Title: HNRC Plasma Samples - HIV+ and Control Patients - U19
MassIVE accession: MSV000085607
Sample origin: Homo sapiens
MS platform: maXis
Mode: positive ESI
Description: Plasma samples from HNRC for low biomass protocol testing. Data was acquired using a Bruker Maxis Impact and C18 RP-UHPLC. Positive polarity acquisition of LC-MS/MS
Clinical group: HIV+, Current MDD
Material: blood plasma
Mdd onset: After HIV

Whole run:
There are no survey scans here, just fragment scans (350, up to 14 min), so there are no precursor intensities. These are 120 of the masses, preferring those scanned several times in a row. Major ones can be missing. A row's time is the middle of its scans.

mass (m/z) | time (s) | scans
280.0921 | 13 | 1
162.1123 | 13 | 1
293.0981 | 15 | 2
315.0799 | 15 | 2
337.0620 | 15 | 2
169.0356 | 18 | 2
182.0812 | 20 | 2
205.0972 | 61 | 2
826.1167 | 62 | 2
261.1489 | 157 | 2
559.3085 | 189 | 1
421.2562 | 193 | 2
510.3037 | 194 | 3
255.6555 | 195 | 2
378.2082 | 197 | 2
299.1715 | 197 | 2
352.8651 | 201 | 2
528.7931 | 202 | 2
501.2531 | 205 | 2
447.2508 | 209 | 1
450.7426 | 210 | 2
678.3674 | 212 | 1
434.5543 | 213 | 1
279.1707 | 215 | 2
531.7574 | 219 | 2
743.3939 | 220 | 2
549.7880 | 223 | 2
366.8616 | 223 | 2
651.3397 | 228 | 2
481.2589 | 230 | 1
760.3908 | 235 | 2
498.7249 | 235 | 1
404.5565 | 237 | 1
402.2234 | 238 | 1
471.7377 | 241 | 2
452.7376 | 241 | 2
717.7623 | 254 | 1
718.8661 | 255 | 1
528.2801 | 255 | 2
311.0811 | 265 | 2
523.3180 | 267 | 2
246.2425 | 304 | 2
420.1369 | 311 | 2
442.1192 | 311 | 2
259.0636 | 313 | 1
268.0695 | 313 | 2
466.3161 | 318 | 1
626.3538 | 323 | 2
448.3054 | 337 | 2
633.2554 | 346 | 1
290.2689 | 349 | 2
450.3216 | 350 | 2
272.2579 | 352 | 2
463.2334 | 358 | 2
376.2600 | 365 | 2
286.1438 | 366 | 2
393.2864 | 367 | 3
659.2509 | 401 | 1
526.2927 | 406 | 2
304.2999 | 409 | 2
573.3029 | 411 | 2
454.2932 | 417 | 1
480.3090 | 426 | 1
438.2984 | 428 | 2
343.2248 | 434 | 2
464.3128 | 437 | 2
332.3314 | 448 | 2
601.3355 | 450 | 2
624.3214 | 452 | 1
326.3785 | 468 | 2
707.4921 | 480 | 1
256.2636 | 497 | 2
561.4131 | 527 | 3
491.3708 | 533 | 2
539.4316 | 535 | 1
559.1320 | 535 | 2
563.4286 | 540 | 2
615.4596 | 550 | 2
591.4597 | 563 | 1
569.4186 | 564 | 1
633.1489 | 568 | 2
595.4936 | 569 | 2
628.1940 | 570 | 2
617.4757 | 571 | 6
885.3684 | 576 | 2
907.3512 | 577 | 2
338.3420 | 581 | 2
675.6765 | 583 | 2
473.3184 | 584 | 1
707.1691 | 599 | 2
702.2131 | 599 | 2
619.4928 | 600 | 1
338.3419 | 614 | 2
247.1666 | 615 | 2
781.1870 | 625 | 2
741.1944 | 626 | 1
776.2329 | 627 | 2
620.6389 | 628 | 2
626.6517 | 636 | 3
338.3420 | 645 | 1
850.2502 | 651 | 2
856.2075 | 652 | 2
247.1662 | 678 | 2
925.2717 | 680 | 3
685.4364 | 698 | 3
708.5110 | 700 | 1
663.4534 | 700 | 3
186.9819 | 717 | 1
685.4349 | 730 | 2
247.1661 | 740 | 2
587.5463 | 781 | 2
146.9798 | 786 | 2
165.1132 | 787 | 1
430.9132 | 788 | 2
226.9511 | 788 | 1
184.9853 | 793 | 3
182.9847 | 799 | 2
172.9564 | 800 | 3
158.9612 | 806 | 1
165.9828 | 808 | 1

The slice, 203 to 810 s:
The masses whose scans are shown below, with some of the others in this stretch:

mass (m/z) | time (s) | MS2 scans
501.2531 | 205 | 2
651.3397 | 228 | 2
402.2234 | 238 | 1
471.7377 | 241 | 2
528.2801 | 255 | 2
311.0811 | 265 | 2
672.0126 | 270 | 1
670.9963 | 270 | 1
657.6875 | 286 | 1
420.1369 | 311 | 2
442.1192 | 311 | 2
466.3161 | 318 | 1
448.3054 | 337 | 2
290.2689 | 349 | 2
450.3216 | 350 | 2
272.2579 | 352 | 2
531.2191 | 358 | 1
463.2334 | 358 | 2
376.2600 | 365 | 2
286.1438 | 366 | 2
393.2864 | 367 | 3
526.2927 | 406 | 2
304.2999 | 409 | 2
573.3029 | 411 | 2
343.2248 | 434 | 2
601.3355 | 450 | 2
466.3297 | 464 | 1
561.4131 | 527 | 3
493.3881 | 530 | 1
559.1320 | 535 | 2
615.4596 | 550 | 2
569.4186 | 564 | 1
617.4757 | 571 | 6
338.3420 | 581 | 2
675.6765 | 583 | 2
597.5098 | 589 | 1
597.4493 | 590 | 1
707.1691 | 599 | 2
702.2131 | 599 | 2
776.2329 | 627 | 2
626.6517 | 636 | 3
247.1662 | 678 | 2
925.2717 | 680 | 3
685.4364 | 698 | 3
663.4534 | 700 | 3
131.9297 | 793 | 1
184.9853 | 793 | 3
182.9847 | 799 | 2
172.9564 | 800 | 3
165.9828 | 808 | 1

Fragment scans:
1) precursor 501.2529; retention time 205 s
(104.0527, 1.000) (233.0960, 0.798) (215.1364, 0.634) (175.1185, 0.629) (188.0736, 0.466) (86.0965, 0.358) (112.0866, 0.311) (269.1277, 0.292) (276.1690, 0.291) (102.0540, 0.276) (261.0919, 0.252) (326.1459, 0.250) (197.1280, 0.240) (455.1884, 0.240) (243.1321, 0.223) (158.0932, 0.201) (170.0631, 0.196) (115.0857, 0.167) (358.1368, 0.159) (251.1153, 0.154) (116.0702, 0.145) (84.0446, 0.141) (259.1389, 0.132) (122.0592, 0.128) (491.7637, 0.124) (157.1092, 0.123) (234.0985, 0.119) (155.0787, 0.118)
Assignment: Small ions: 116.0702 C5H10NO2+, 112.0866 C5H10N3+, 86.0965 C5H12N+, 84.0446 C4H6NO+. Commonly read as 86.0965 (leucine or isoleucine immonium), though other structures fit.

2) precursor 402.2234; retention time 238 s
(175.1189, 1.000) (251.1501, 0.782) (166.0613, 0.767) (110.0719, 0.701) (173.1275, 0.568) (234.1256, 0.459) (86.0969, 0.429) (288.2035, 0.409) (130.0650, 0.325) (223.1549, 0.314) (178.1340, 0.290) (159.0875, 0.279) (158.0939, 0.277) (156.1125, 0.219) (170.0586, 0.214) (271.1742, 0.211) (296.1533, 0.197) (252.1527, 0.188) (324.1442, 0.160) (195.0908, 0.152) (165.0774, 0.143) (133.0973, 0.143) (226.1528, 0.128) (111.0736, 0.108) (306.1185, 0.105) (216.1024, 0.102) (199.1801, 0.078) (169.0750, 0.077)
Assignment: Small ions: 156.1125 C7H14N3O+, 133.0973 C5H13N2O2+, 130.0650 C9H8N+, 86.0969 C5H12N+. Commonly read as 130.0650 (indole methylene), 86.0969 (leucine or isoleucine immonium), though other structures fit.

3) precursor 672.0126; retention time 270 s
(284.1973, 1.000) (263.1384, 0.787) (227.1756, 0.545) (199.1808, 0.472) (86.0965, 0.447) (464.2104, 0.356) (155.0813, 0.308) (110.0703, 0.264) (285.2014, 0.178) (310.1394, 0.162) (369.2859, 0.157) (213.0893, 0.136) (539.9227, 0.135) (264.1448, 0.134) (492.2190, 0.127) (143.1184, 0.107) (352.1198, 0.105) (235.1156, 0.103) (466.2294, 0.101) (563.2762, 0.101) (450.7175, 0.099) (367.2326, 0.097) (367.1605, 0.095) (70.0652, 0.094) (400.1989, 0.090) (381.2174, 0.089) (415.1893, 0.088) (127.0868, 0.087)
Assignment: Small ions: 155.0813 C7H11N2O2+, 143.1184 C7H15N2O+, 127.0868 C6H11N2O+, 86.0965 C5H12N+, 70.0652 C4H8N+. Commonly read as 86.0965 (leucine or isoleucine immonium), though other structures fit.

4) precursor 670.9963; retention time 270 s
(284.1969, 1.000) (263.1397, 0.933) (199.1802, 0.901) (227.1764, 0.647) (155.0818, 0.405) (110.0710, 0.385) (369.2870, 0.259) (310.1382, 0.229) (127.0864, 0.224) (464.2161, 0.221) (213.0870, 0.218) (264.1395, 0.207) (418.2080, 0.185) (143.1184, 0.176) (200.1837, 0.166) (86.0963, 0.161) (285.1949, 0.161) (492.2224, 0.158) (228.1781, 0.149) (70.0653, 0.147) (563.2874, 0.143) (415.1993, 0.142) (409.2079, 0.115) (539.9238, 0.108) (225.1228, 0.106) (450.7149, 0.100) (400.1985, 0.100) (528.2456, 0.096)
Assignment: Small ions: 155.0818 C7H11N2O2+, 143.1184 C7H15N2O+, 127.0864 C6H11N2O+, 110.0710 C5H8N3+, 86.0963 C5H12N+, 70.0653 C4H8N+. Commonly read as 110.0710 (histidine immonium), 86.0963 (leucine or isoleucine immonium), though other structures fit.

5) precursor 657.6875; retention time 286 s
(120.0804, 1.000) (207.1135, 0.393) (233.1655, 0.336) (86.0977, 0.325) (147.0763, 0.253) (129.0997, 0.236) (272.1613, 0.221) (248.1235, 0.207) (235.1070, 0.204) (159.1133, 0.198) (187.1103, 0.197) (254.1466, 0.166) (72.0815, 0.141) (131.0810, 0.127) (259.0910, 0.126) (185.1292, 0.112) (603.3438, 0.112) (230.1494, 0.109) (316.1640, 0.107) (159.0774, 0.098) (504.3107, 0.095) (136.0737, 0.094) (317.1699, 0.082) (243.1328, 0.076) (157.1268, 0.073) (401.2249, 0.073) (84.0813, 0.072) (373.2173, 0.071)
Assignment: Small ions: 159.1133 C7H15N2O2+, 147.0763 C5H11N2O3+, 131.0810 C5H11N2O2+, 120.0804 C8H10N+, 84.0813 C5H10N+. Commonly read as 120.0804 (phenylalanine immonium), though other structures fit.

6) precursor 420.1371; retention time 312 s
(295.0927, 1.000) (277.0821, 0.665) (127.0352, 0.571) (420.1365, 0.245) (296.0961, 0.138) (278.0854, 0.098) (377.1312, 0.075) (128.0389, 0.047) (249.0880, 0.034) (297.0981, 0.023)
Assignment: Best structure, with high confidence: Dolutegravir, CC1CCOC2Cn3cc(C(=O)NCc4ccc(F)cc4F)c(=O)c(O)c3C(=O)N12 (C20H19F2N3O5, [M+H]+). Likely class: Pyridines and derivatives.
Structure candidates for C20H19F2N3O5 [M+H]+, most likely first:
Dolutegravir, CC1CCOC2Cn3cc(C(=O)NCc4ccc(F)cc4F)c(=O)c(O)c3C(=O)N12, p=97%
something else, p=3%
Peak assignments:
m/z 420.1365 C20H20F2N3O5+ precursor
m/z 377.1312 C19H19F2N2O4+ (HNCO lost)
m/z 295.0927 C19H13F2O+ (CH7N3O4 lost)

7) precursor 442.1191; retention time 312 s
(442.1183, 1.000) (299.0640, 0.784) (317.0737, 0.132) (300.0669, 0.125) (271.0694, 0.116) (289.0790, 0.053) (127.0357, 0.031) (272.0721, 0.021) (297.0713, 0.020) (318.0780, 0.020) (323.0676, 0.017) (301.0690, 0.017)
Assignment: Appears at about the same time as scan 6, and the two masses fit one molecule, C20H19F2N3O5, as [M+H]+ there and [M+Na]+ here. Likely Dolutegravir, CC1CCOC2Cn3cc(C(=O)NCc4ccc(F)cc4F)c(=O)c(O)c3C(=O)N12 (C20H19F2N3O5, [M+Na]+). Likely class: Pyridines and derivatives.
Structure candidates for C20H19F2N3O5 [M+Na]+, most likely first:
Dolutegravir, CC1CCOC2Cn3cc(C(=O)NCc4ccc(F)cc4F)c(=O)c(O)c3C(=O)N12, p=87%
something else, p=13%

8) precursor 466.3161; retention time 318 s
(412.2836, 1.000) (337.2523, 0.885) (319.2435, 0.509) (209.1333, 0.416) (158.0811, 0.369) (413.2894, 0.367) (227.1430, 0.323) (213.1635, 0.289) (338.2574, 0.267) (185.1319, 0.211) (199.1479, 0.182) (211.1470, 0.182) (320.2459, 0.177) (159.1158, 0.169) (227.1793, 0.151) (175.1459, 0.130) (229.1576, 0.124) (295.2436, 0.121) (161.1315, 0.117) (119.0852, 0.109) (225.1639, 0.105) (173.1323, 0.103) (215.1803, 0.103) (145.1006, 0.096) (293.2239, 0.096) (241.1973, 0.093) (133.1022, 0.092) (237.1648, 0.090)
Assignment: Likely glycocholic acid, CC(CCC(=O)NCC(=O)O)C1CCC2C3C(O)CC4CC(O)CCC4(C)C3CC(O)C12C (C26H43NO6, [M+H]+). Likely class: Steroids and steroid derivatives.
Structure candidates for C26H43NO6 [M+H]+, most likely first:
glycocholic acid, CC(CCC(=O)NCC(=O)O)C1CCC2C3C(O)CC4CC(O)CCC4(C)C3CC(O)C12C, p=88%
something else, p=12%
Peak assignments:
m/z 412.2836 C26H38NO3+ (3 H2O lost)
m/z 337.2523 C24H33O+
m/z 229.1576 C16H21O+
m/z 227.1793 C17H23+
m/z 227.1430 C16H19O+
m/z 225.1639 C17H21+
m/z 215.1803 C16H23+
m/z 213.1635 C16H21+
m/z 211.1470 C16H19+
m/z 209.1333 C16H17+
m/z 199.1479 C15H19+
m/z 185.1319 C14H17+
m/z 173.1323 C13H17+
m/z 161.1315 C12H17+
m/z 159.1158 C12H15+
m/z 158.0811 C7H12NO3+ from *C(C)CCC(=O)NCC(=O)O
m/z 145.1006 C11H13+
m/z 119.0852 C9H11+

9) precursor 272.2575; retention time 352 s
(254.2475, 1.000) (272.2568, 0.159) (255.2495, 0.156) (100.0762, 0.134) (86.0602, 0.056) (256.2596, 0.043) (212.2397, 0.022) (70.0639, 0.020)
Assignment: Likely formula C16H33NO2 ([M+H]+, ion C16H34NO2+).
Structure candidates for C16H33NO2 [M+H]+, most likely first:
CCCCCCCCCCCCN1CCOC(O)C1 (in silico), p=11%
something else, p=89%
Peak assignments:
m/z 272.2568 C16H34NO2+ precursor
m/z 254.2475 C16H32NO+ (H2O lost)
m/z 100.0762 C5H10NO+ (C11H24O lost)
m/z 86.0602 C4H8NO+ (C12H26O lost)

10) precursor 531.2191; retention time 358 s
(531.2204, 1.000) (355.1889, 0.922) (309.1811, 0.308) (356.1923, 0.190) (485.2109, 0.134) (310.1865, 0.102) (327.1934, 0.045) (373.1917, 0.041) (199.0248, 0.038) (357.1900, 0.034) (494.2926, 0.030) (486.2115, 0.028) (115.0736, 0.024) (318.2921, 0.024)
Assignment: Likely formula C26H36O10 ([M+Na]+, ion C26H36NaO10+).
Peak assignments:
m/z 531.2204 C26H36NaO10+ precursor
m/z 355.1889 C20H28NaO4+ (C6H8O6 lost)
m/z 327.1934 C19H28NaO3+

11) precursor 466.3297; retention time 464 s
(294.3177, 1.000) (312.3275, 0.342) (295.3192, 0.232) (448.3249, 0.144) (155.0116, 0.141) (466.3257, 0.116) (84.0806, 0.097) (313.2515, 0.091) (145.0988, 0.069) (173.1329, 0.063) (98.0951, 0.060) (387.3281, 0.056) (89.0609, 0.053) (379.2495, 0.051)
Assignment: Ion formula C23H49NO6P+; adduct and structure open. This scan alone may not settle the call.

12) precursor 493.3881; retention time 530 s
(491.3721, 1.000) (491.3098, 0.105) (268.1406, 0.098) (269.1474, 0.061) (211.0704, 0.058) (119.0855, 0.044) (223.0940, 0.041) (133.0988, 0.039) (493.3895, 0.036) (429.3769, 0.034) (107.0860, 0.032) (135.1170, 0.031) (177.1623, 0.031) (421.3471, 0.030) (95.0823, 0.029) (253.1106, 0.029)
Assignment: Ranked ion formulas (unconfirmed): C30H53O5+ 0.52. The first would be C30H52O5 as [M+H]+.

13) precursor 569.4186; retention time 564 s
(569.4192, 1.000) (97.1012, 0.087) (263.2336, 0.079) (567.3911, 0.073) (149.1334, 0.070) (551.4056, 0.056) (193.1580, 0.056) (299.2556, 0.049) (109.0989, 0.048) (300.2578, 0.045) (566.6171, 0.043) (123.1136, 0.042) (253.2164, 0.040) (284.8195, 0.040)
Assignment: Ion formula probably C34H58NaO5+. This ion alone may not settle the call.
Peak assignments:
m/z 569.4192 C34H58NaO5+ precursor
m/z 551.4056 C34H56NaO4+ (H2O lost)
m/z 263.2336 C16H32NaO+
m/z 253.2164 C16H29O2+
m/z 193.1580 C13H21O+
m/z 149.1334 C11H17+
m/z 97.1012 C7H13+

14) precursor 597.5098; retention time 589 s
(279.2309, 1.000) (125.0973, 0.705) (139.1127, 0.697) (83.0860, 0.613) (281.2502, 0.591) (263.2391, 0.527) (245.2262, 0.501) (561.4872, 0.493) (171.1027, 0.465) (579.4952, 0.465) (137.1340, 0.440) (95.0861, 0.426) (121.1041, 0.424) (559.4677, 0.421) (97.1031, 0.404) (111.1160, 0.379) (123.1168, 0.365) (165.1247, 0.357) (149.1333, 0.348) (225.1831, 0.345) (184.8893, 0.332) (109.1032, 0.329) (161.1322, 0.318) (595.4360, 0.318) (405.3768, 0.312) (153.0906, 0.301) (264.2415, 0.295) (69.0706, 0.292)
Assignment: Ion formula probably C36H69O6+. This scan alone may not settle the call.

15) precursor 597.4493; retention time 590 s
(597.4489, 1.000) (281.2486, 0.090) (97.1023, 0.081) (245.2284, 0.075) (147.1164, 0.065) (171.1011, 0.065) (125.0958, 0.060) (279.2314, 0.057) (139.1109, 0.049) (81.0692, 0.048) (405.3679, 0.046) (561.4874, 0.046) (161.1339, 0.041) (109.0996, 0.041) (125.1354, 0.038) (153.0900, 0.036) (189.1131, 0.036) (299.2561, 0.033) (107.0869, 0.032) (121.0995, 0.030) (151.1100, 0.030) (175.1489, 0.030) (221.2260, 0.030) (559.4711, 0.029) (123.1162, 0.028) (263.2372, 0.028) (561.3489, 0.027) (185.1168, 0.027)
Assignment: Ion formula probably C38H61O5+. This scan alone may not settle the call.

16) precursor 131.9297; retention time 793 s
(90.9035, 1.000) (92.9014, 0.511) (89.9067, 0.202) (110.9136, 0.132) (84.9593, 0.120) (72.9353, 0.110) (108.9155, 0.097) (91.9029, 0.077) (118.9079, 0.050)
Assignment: Reads as inorganic or metal-containing ion.

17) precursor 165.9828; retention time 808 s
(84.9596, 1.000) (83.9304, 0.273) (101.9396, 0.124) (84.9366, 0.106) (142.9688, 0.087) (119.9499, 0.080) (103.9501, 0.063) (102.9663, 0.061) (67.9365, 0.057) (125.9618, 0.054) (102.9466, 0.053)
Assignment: Reads as inorganic or metal-containing ion.

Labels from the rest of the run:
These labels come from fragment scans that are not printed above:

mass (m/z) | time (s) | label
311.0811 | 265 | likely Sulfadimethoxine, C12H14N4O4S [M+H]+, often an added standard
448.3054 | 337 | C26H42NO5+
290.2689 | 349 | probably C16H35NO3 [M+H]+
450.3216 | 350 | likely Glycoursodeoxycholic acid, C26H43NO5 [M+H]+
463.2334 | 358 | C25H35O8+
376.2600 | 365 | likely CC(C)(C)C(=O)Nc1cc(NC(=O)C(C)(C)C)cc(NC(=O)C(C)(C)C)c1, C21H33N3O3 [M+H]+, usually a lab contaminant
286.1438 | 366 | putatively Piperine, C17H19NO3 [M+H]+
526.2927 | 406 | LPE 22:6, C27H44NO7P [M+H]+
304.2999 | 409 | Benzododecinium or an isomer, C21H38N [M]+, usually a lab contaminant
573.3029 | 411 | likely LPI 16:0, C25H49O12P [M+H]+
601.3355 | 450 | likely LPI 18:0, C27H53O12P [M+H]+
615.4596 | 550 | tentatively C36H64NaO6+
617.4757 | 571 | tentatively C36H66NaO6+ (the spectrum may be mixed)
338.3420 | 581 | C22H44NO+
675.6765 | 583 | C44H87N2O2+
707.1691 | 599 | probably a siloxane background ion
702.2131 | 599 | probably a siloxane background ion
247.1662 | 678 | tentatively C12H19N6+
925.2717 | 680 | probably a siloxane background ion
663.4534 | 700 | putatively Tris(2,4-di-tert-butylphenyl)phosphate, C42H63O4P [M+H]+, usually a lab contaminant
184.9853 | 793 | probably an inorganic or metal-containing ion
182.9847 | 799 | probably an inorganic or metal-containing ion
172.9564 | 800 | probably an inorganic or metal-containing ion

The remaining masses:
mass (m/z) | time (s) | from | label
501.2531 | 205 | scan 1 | unlabelled
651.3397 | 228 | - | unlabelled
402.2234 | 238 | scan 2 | unlabelled
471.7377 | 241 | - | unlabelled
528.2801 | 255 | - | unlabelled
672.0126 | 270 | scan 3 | unlabelled
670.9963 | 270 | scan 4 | unlabelled
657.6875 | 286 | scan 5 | unlabelled
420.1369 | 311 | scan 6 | Dolutegravir, C20H19F2N3O5 [M+H]+
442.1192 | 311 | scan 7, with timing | probably [M+Na]+ of the molecule that gives 420.1369 (Dolutegravir)
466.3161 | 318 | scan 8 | likely glycocholic acid, C26H43NO6 [M+H]+
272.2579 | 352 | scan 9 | probably C16H33NO2 [M+H]+
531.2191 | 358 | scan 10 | probably C26H36O10 [M+Na]+
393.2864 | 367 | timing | probably [M+NH4]+ of the molecule that gives 376.2600 (C21H33N3O3), usually a lab contaminant
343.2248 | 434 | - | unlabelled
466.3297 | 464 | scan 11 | probably C23H49NO6P+
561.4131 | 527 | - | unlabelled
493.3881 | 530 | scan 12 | unlabelled
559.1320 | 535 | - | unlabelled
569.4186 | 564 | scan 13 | tentatively C34H58NaO5+
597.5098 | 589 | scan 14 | tentatively C36H69O6+
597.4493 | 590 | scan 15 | tentatively C38H61O5+
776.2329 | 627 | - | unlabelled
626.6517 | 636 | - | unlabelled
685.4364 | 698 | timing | probably [M+Na]+ of the molecule that gives 663.4534 (putatively Tris(2,4-di-tert-butylphenyl)phosphate), usually a lab contaminant
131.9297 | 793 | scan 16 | probably an inorganic or metal-containing ion
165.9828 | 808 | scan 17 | probably an inorganic or metal-containing ion

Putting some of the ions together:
- At 311 s, 2 masses probably come from one molecule, Dolutegravir (C20H19F2N3O5): 420.1369 [M+H]+ and 442.1192 [M+Na]+.
- At 365 s, 2 masses probably come from one molecule, likely CC(C)(C)C(=O)Nc1cc(NC(=O)C(C)(C)C)cc(NC(=O)C(C)(C)C)c1 (C21H33N3O3), usually a lab contaminant: 376.2600 [M+H]+ and 393.2864 [M+NH4]+.
- At 700 s, 2 masses probably come from one molecule, putatively Tris(2,4-di-tert-butylphenyl)phosphate (C42H63O4P), usually a lab contaminant: 663.4534 [M+H]+ and 685.4364 [M+Na]+.